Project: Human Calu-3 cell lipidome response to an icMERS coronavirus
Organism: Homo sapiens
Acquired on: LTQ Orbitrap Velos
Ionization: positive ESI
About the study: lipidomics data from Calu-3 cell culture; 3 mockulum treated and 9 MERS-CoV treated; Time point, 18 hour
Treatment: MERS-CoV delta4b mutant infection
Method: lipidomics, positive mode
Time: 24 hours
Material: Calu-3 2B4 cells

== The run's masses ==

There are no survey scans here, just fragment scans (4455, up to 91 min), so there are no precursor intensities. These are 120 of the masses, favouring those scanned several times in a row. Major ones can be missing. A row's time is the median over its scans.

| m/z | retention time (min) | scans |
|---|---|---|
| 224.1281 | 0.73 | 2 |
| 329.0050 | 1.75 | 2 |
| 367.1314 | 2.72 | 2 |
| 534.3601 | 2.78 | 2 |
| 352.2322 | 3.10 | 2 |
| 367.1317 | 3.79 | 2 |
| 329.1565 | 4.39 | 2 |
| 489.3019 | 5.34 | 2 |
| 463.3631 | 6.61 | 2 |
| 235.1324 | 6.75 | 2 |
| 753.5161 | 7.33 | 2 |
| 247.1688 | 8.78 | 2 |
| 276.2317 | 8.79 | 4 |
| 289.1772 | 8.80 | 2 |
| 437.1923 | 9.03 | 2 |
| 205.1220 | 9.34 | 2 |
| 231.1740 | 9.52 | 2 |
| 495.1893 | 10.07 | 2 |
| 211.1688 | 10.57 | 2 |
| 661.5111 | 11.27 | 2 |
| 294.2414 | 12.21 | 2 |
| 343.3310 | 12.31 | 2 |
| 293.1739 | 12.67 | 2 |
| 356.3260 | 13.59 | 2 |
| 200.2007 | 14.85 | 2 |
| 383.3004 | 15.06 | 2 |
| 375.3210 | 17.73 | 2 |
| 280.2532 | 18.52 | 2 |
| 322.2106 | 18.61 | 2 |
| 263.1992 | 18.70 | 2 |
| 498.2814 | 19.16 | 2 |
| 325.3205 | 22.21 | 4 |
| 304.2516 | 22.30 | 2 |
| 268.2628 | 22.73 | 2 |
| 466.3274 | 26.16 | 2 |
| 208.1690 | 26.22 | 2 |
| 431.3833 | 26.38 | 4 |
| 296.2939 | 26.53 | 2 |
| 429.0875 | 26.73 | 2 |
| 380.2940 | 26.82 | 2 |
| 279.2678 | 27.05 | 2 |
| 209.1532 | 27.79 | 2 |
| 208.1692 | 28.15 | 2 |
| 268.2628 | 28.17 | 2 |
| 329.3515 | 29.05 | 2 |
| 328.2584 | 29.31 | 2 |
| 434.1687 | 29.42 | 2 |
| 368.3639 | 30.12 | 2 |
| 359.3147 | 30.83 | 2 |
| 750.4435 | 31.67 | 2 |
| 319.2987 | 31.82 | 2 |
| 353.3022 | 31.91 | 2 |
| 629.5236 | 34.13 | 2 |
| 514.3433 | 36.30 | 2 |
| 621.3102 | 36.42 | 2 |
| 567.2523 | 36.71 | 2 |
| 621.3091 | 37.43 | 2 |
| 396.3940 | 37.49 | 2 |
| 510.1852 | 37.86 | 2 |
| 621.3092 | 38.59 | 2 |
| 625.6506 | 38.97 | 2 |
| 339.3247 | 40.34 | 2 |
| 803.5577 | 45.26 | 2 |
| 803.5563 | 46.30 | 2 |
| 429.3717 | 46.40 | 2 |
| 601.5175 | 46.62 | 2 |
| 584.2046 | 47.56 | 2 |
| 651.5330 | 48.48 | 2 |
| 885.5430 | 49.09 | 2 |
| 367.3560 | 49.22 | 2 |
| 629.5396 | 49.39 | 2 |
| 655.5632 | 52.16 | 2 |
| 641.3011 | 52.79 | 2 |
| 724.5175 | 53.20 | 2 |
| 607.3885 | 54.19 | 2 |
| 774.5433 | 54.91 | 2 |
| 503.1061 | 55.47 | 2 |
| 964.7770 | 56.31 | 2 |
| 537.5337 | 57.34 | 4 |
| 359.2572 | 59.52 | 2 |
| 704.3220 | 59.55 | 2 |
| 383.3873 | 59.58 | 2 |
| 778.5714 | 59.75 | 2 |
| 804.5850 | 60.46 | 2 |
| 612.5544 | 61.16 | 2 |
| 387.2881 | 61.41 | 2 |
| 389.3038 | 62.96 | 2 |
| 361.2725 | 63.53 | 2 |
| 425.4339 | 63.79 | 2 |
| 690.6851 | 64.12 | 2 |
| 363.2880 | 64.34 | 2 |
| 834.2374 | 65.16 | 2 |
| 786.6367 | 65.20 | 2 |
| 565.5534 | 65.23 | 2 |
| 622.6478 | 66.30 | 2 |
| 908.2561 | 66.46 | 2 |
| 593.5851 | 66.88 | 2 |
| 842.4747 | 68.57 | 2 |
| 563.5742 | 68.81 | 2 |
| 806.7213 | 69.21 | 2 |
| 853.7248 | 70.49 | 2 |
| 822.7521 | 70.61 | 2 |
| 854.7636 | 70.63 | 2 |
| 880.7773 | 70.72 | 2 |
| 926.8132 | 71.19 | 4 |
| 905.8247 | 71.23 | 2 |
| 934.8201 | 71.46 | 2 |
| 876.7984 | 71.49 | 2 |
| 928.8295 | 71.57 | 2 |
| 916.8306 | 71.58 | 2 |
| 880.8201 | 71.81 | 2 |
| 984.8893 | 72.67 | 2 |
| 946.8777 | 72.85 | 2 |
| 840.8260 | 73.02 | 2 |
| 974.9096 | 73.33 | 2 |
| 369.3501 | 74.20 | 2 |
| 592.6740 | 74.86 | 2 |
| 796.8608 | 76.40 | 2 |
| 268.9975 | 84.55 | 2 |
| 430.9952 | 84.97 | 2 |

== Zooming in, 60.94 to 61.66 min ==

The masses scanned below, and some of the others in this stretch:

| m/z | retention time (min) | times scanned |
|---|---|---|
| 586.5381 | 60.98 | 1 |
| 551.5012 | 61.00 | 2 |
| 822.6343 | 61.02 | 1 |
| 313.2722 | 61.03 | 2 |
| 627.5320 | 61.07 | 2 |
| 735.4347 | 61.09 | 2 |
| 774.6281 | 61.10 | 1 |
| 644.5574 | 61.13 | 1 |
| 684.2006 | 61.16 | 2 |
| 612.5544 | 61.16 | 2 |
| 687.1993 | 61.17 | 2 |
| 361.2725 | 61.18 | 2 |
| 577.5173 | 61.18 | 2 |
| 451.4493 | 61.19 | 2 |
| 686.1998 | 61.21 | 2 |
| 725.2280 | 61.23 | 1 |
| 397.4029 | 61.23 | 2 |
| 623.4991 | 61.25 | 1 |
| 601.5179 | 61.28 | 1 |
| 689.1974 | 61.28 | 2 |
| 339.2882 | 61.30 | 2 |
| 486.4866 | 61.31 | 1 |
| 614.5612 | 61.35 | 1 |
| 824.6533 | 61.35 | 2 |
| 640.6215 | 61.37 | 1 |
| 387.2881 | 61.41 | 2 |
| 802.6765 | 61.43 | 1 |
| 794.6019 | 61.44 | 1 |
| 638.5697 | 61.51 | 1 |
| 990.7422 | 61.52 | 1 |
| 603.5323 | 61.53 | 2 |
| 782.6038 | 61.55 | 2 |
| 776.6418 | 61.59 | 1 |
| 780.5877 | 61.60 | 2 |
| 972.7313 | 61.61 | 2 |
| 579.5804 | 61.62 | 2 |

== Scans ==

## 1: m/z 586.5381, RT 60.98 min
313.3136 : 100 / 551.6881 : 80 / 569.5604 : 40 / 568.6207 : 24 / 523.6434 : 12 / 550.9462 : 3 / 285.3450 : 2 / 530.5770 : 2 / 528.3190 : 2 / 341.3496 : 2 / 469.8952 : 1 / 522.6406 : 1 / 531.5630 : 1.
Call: The ion is C35H72NO5+. This scan alone may not settle the call. Much of the strong signal is not assigned to this ion.

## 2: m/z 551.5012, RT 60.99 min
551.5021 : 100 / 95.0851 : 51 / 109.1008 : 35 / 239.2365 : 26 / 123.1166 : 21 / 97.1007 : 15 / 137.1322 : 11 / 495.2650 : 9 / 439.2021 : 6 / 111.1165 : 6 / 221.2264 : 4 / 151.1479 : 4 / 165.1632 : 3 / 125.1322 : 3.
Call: Assigned ions: 239.2365 C16H31O+, 137.1322 C10H17+, 123.1166 C9H15+, 109.1008 C8H13+, 97.1007 C7H13+, 95.0851 C7H11+. The ion is C35H67O4+. Likely class: Glycerolipids.

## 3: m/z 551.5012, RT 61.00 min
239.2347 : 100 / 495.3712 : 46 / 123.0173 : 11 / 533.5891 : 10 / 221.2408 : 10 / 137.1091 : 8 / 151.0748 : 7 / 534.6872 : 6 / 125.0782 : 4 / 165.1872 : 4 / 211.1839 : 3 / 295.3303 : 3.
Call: Best ion formula, uncertain: C35H67O4+. This scan alone may not settle the call.

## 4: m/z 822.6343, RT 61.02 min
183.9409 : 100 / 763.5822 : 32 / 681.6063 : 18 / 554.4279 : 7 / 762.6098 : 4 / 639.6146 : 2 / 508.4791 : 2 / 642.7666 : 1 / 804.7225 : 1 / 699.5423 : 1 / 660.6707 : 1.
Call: Best ion formula, uncertain: C48H89NO7P+. This scan alone may not settle the call. Much of the strong signal is not assigned to this ion.

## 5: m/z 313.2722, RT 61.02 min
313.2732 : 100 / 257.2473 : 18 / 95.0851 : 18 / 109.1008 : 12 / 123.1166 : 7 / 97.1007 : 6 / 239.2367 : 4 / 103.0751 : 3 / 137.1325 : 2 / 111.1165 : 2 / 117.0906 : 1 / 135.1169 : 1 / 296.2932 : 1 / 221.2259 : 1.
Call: Assigned ions: 257.2473 C16H33O2+, 109.1008 C8H13+, 95.0851 C7H11+. Likely the lipid MG 16:0 (C19H38O4, [M+H-H2O]+).

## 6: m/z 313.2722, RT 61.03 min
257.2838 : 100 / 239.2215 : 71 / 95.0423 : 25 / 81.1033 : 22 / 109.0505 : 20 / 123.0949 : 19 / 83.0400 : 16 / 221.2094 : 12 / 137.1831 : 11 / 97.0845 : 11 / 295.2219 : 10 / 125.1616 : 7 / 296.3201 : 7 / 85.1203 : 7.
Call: Best ion formula, uncertain: C19H37O3+.

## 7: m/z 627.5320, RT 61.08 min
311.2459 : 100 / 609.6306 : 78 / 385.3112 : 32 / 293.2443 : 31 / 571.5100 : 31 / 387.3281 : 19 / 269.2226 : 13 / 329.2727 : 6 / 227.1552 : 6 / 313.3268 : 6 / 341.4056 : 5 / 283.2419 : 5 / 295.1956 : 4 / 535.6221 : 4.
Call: Best ion formula, uncertain: C41H71O4+. Much of the strong signal is not assigned to this ion.

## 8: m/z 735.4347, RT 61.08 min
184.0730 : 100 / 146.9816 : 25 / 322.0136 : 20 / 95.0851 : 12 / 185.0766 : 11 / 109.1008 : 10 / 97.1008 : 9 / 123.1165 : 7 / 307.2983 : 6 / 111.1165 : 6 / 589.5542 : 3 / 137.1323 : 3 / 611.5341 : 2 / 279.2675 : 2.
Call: Fragments with one fitting formula: 123.1165 C9H15+, 111.1165 C8H15+, 109.1008 C8H13+, 97.1008 C7H13+, 95.0851 C7H11+. Formula: undetermined. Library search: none.

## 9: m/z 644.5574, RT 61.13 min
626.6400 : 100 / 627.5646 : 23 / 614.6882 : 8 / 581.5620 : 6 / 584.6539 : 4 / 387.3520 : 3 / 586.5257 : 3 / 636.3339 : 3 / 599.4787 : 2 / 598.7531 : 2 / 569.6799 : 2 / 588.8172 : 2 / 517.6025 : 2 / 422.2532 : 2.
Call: Reads as inorganic or metal-containing ion.

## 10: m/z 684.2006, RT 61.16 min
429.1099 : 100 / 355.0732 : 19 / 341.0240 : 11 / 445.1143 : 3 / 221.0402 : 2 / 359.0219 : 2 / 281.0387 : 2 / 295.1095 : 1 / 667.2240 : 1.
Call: Reads as siloxane background ion. This scan alone may not settle the call.

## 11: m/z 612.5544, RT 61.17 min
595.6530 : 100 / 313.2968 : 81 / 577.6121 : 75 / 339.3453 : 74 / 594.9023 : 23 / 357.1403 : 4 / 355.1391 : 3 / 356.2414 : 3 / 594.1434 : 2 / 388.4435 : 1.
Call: Best ion formula, uncertain: C37H74NO5+. Much of the strong signal is not assigned to this ion.

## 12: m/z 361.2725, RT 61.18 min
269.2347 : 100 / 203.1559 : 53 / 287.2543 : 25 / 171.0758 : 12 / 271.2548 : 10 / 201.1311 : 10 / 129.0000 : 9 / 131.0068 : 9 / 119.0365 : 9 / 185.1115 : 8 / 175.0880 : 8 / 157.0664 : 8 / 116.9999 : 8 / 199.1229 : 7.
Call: Best ion formula, uncertain: C23H37O3+. Much of the strong signal is not assigned to this ion.

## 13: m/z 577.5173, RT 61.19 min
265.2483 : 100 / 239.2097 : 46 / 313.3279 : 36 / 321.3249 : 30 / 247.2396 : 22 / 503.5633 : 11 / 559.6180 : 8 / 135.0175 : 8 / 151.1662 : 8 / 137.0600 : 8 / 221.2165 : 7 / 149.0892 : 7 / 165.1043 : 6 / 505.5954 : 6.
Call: Best ion formula, uncertain: C37H69O4+. This scan alone may not settle the call.

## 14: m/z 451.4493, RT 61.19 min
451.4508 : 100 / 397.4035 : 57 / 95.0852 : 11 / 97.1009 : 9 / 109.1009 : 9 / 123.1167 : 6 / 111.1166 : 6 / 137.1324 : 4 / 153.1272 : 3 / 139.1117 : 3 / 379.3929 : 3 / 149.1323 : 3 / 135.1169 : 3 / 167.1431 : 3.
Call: Best ion formula, uncertain: C30H59O2+. Another ion of the same compound would help confirm this.

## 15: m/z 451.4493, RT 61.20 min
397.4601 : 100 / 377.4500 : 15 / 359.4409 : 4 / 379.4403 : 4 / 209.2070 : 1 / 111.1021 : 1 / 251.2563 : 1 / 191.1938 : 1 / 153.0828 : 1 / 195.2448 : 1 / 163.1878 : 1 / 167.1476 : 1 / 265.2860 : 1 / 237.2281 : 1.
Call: Best ion formula, uncertain: C30H59O2+. Another ion of the same compound would help confirm this. Much of the strong signal is not assigned to this ion.

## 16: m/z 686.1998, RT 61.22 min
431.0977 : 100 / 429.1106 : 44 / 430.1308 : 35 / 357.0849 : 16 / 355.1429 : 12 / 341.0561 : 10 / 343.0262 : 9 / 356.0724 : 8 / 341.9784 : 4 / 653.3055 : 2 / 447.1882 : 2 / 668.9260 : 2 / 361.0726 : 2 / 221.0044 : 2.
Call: Reads as siloxane background ion. This scan alone may not settle the call.

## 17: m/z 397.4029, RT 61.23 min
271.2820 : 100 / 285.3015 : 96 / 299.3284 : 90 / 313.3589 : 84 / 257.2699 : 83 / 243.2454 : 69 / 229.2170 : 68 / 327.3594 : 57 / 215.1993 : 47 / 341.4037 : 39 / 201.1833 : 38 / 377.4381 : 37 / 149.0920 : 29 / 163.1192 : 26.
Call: Best ion formula, uncertain: C26H53O2+. Much of the strong signal is not assigned to this ion.

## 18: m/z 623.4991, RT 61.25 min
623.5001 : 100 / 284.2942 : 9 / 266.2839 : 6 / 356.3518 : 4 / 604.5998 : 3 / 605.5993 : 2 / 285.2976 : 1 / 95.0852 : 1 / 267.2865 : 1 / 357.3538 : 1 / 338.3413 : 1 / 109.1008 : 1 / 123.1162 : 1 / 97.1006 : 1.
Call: Fragments with one fitting formula: 123.1162 C9H15+, 109.1008 C8H13+, 97.1006 C7H13+, 95.0852 C7H11+. Tentative formulas, best first: C36H67N2O6+ 0.14. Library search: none.

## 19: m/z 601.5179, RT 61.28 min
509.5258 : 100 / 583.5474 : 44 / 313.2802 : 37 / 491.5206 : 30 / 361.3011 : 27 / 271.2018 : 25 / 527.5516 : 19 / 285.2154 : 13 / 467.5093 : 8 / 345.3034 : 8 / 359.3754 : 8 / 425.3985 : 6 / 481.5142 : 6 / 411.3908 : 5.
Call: Best ion formula, uncertain: C39H69O4+.

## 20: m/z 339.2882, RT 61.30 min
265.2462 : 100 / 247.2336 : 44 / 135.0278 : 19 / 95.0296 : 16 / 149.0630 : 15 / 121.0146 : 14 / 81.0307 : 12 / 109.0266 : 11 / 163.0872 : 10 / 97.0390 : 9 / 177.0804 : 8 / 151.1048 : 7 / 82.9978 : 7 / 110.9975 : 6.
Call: Best ion formula, uncertain: C21H39O3+. This scan alone may not settle the call.

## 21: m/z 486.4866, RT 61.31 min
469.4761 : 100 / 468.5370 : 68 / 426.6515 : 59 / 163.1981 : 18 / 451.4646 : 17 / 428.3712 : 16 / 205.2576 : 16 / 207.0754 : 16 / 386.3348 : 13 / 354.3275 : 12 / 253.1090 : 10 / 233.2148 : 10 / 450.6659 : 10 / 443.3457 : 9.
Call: Best ion formula, uncertain: C30H64NO3+. This scan alone may not settle the call.

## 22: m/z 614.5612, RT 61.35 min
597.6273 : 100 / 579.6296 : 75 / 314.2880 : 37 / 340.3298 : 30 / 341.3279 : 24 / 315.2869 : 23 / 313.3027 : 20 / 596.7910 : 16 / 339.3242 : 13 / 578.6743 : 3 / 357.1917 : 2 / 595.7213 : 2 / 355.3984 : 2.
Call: Best ion formula, uncertain: C37H74NO5+. The selected precursor is its M+2 isotope peak.

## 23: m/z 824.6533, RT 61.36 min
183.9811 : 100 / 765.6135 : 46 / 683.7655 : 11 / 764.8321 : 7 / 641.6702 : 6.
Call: The ion is C48H91NO7P+. This scan alone may not settle the call.

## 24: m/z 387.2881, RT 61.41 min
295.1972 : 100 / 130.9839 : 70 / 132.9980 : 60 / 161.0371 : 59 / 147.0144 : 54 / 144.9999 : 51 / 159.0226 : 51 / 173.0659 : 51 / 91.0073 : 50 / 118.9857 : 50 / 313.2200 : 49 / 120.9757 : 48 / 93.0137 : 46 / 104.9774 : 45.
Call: The ion is C25H39O3+. This scan alone may not settle the call. Much of the strong signal is not assigned to this ion.

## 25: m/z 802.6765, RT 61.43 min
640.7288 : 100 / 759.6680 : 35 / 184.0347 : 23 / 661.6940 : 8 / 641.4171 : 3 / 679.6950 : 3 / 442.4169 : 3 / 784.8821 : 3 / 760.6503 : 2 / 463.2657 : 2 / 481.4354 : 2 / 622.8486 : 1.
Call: The ion is C46H92NO9+. This scan alone may not settle the call. Much of the strong signal is not assigned to this ion.

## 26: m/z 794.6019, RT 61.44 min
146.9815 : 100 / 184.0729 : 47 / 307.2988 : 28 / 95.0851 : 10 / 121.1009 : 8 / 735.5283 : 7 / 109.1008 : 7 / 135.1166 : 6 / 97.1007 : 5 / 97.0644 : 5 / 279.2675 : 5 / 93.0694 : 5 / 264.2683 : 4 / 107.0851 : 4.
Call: Peaks explained: 307.2988 C21H39O+, 146.9815 C2H5NaO4P+. Tentatively the lipid PC O-36:2 (C44H86NO7P, [M+Na]+).

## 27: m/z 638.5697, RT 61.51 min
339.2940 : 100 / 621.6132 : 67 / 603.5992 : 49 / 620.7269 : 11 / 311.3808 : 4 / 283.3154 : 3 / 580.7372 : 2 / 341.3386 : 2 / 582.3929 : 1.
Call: The ion is C39H76NO5+. This scan alone may not settle the call. Much of the strong signal is not assigned to this ion.

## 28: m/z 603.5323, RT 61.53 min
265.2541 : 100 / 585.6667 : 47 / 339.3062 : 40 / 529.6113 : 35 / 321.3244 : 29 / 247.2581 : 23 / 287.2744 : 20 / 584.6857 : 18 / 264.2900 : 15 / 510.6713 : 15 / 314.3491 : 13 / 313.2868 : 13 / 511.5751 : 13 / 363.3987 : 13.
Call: Best ion formula, uncertain: C39H71O4+.

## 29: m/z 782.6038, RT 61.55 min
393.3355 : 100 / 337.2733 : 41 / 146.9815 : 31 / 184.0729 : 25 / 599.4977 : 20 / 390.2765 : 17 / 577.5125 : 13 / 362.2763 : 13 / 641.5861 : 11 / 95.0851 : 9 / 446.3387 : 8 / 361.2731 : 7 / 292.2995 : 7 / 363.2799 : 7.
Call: Neutral losses: C2H8NO4P to 641.5861. Best ion formula, uncertain: C45H85NO7P+. Likely class: Glycerophospholipids. This scan alone may not settle the call.

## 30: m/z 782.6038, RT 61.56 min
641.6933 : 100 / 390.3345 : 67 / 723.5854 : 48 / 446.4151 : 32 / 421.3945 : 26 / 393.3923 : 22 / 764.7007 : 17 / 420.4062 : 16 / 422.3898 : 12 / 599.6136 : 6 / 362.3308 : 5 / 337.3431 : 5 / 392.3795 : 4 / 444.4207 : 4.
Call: Assigned ions: 599.6136 C42H79O+, 390.3345 C25H44NO2+. Best ion formula, uncertain: C45H85NO7P+.

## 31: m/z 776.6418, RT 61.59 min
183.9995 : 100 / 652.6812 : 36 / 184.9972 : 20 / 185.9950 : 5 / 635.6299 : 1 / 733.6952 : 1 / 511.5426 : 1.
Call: Tentatively the lipid PC O-36:1 (C44H88NO7P, [M+H]+). The selected precursor is its M+2 isotope peak.

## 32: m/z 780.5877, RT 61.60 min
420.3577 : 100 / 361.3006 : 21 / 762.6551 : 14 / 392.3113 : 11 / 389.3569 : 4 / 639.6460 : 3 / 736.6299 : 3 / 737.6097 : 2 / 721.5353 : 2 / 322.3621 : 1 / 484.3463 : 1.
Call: The ion is C45H83NO7P+. Likely class: Glycerophospholipids. This scan alone may not settle the call.

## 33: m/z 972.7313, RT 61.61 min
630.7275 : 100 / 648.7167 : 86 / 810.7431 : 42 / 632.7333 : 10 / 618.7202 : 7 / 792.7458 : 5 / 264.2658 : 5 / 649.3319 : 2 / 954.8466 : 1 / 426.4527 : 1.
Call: The ion is C54H102NO13+. This scan alone may not settle the call.

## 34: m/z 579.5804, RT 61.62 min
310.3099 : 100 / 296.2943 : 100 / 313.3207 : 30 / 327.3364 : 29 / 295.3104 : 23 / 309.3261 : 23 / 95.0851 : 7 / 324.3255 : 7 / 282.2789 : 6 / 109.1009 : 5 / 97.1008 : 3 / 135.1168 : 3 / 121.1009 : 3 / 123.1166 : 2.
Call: Assigned ions: 327.3364 C20H43N2O+, 313.3207 C19H41N2O+, 310.3099 C20H40NO+, 309.3261 C20H41N2+, 296.2943 C19H38NO+, 295.3104 C19H39N2+. [M+H]+ of C37H74N2O2; probably N-[2-(heptadecanoylamino)ethyl]octadecanamide, CCCCCCCCCCCCCCCCCC(=O)NCCNC(=O)CCCCCCCCCCCCCCCC or a near isomer. Likely class: Fatty Acyls.

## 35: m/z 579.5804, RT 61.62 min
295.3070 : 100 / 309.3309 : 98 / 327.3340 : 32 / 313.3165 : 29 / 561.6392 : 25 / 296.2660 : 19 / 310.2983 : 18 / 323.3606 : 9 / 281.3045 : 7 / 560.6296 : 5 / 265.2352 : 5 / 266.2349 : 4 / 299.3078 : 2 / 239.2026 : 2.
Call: The ion is C37H75N2O2+. This scan alone may not settle the call. Much of the strong signal is not assigned to this ion.

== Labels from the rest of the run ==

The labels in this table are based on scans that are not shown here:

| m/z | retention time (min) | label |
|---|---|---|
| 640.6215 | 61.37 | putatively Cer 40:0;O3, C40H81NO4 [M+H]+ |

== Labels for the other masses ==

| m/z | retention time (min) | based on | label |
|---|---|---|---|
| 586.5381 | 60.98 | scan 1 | probably C35H72NO5+ (the spectrum may be mixed) |
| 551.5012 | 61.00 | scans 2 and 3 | C35H67O4+ |
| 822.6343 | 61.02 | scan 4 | tentatively C48H89NO7P+ (the spectrum may be mixed) |
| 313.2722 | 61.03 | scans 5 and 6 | likely MG 16:0, C19H38O4 [M+H-H2O]+ |
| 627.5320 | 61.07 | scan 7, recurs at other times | tentatively C41H71O4+ (the spectrum may be mixed) (perhaps background, or a peak's tail) |
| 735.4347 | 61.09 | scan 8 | unlabelled |
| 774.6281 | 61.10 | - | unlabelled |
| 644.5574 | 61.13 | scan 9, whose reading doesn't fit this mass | unlabelled |
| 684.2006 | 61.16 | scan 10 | probably a siloxane background ion |
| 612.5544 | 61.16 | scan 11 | tentatively C37H74NO5+ (the spectrum may be mixed) |
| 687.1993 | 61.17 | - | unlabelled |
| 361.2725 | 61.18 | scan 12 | tentatively C23H37O3+ (the spectrum may be mixed) |
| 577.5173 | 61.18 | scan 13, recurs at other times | tentatively C37H69O4+ (perhaps background, or a peak's tail) |
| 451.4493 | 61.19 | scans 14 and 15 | tentatively C30H59O2+ |
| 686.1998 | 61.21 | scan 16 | probably a siloxane background ion |
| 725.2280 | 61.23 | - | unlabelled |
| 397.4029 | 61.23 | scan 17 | tentatively C26H53O2+ (the spectrum may be mixed) |
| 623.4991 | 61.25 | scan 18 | unlabelled |
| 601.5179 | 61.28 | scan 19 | tentatively C39H69O4+ |
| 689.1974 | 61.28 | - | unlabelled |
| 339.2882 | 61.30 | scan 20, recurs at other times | tentatively C21H39O3+ (perhaps background, or a peak's tail) |
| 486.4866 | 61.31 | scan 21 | tentatively C30H64NO3+ |
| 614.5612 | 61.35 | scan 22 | perhaps an isotope peak of C37H74NO5+ |
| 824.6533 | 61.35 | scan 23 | probably C48H91NO7P+ |
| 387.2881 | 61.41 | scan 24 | probably C25H39O3+ (the spectrum may be mixed) |
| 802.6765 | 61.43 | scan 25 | probably C46H92NO9+ (the spectrum may be mixed) |
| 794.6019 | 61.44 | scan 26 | tentatively PC O-36:2, C44H86NO7P [M+Na]+ |
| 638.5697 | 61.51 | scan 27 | probably C39H76NO5+ (the spectrum may be mixed) |
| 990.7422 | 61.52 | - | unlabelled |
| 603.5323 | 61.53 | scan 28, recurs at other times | tentatively C39H71O4+ (perhaps background, or a peak's tail) |
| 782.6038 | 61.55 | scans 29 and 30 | tentatively C45H85NO7P+ |
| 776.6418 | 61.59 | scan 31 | perhaps an isotope peak of C44H89NO7P+ |
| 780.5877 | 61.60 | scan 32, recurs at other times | probably C45H83NO7P+ (perhaps background, or a peak's tail) |
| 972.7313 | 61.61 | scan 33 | probably C54H102NO13+ |
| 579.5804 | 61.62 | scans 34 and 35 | likely N-[2-(heptadecanoylamino)ethyl]octadecanamide or an isomer, C37H74N2O2 [M+H]+, usually a lab contaminant |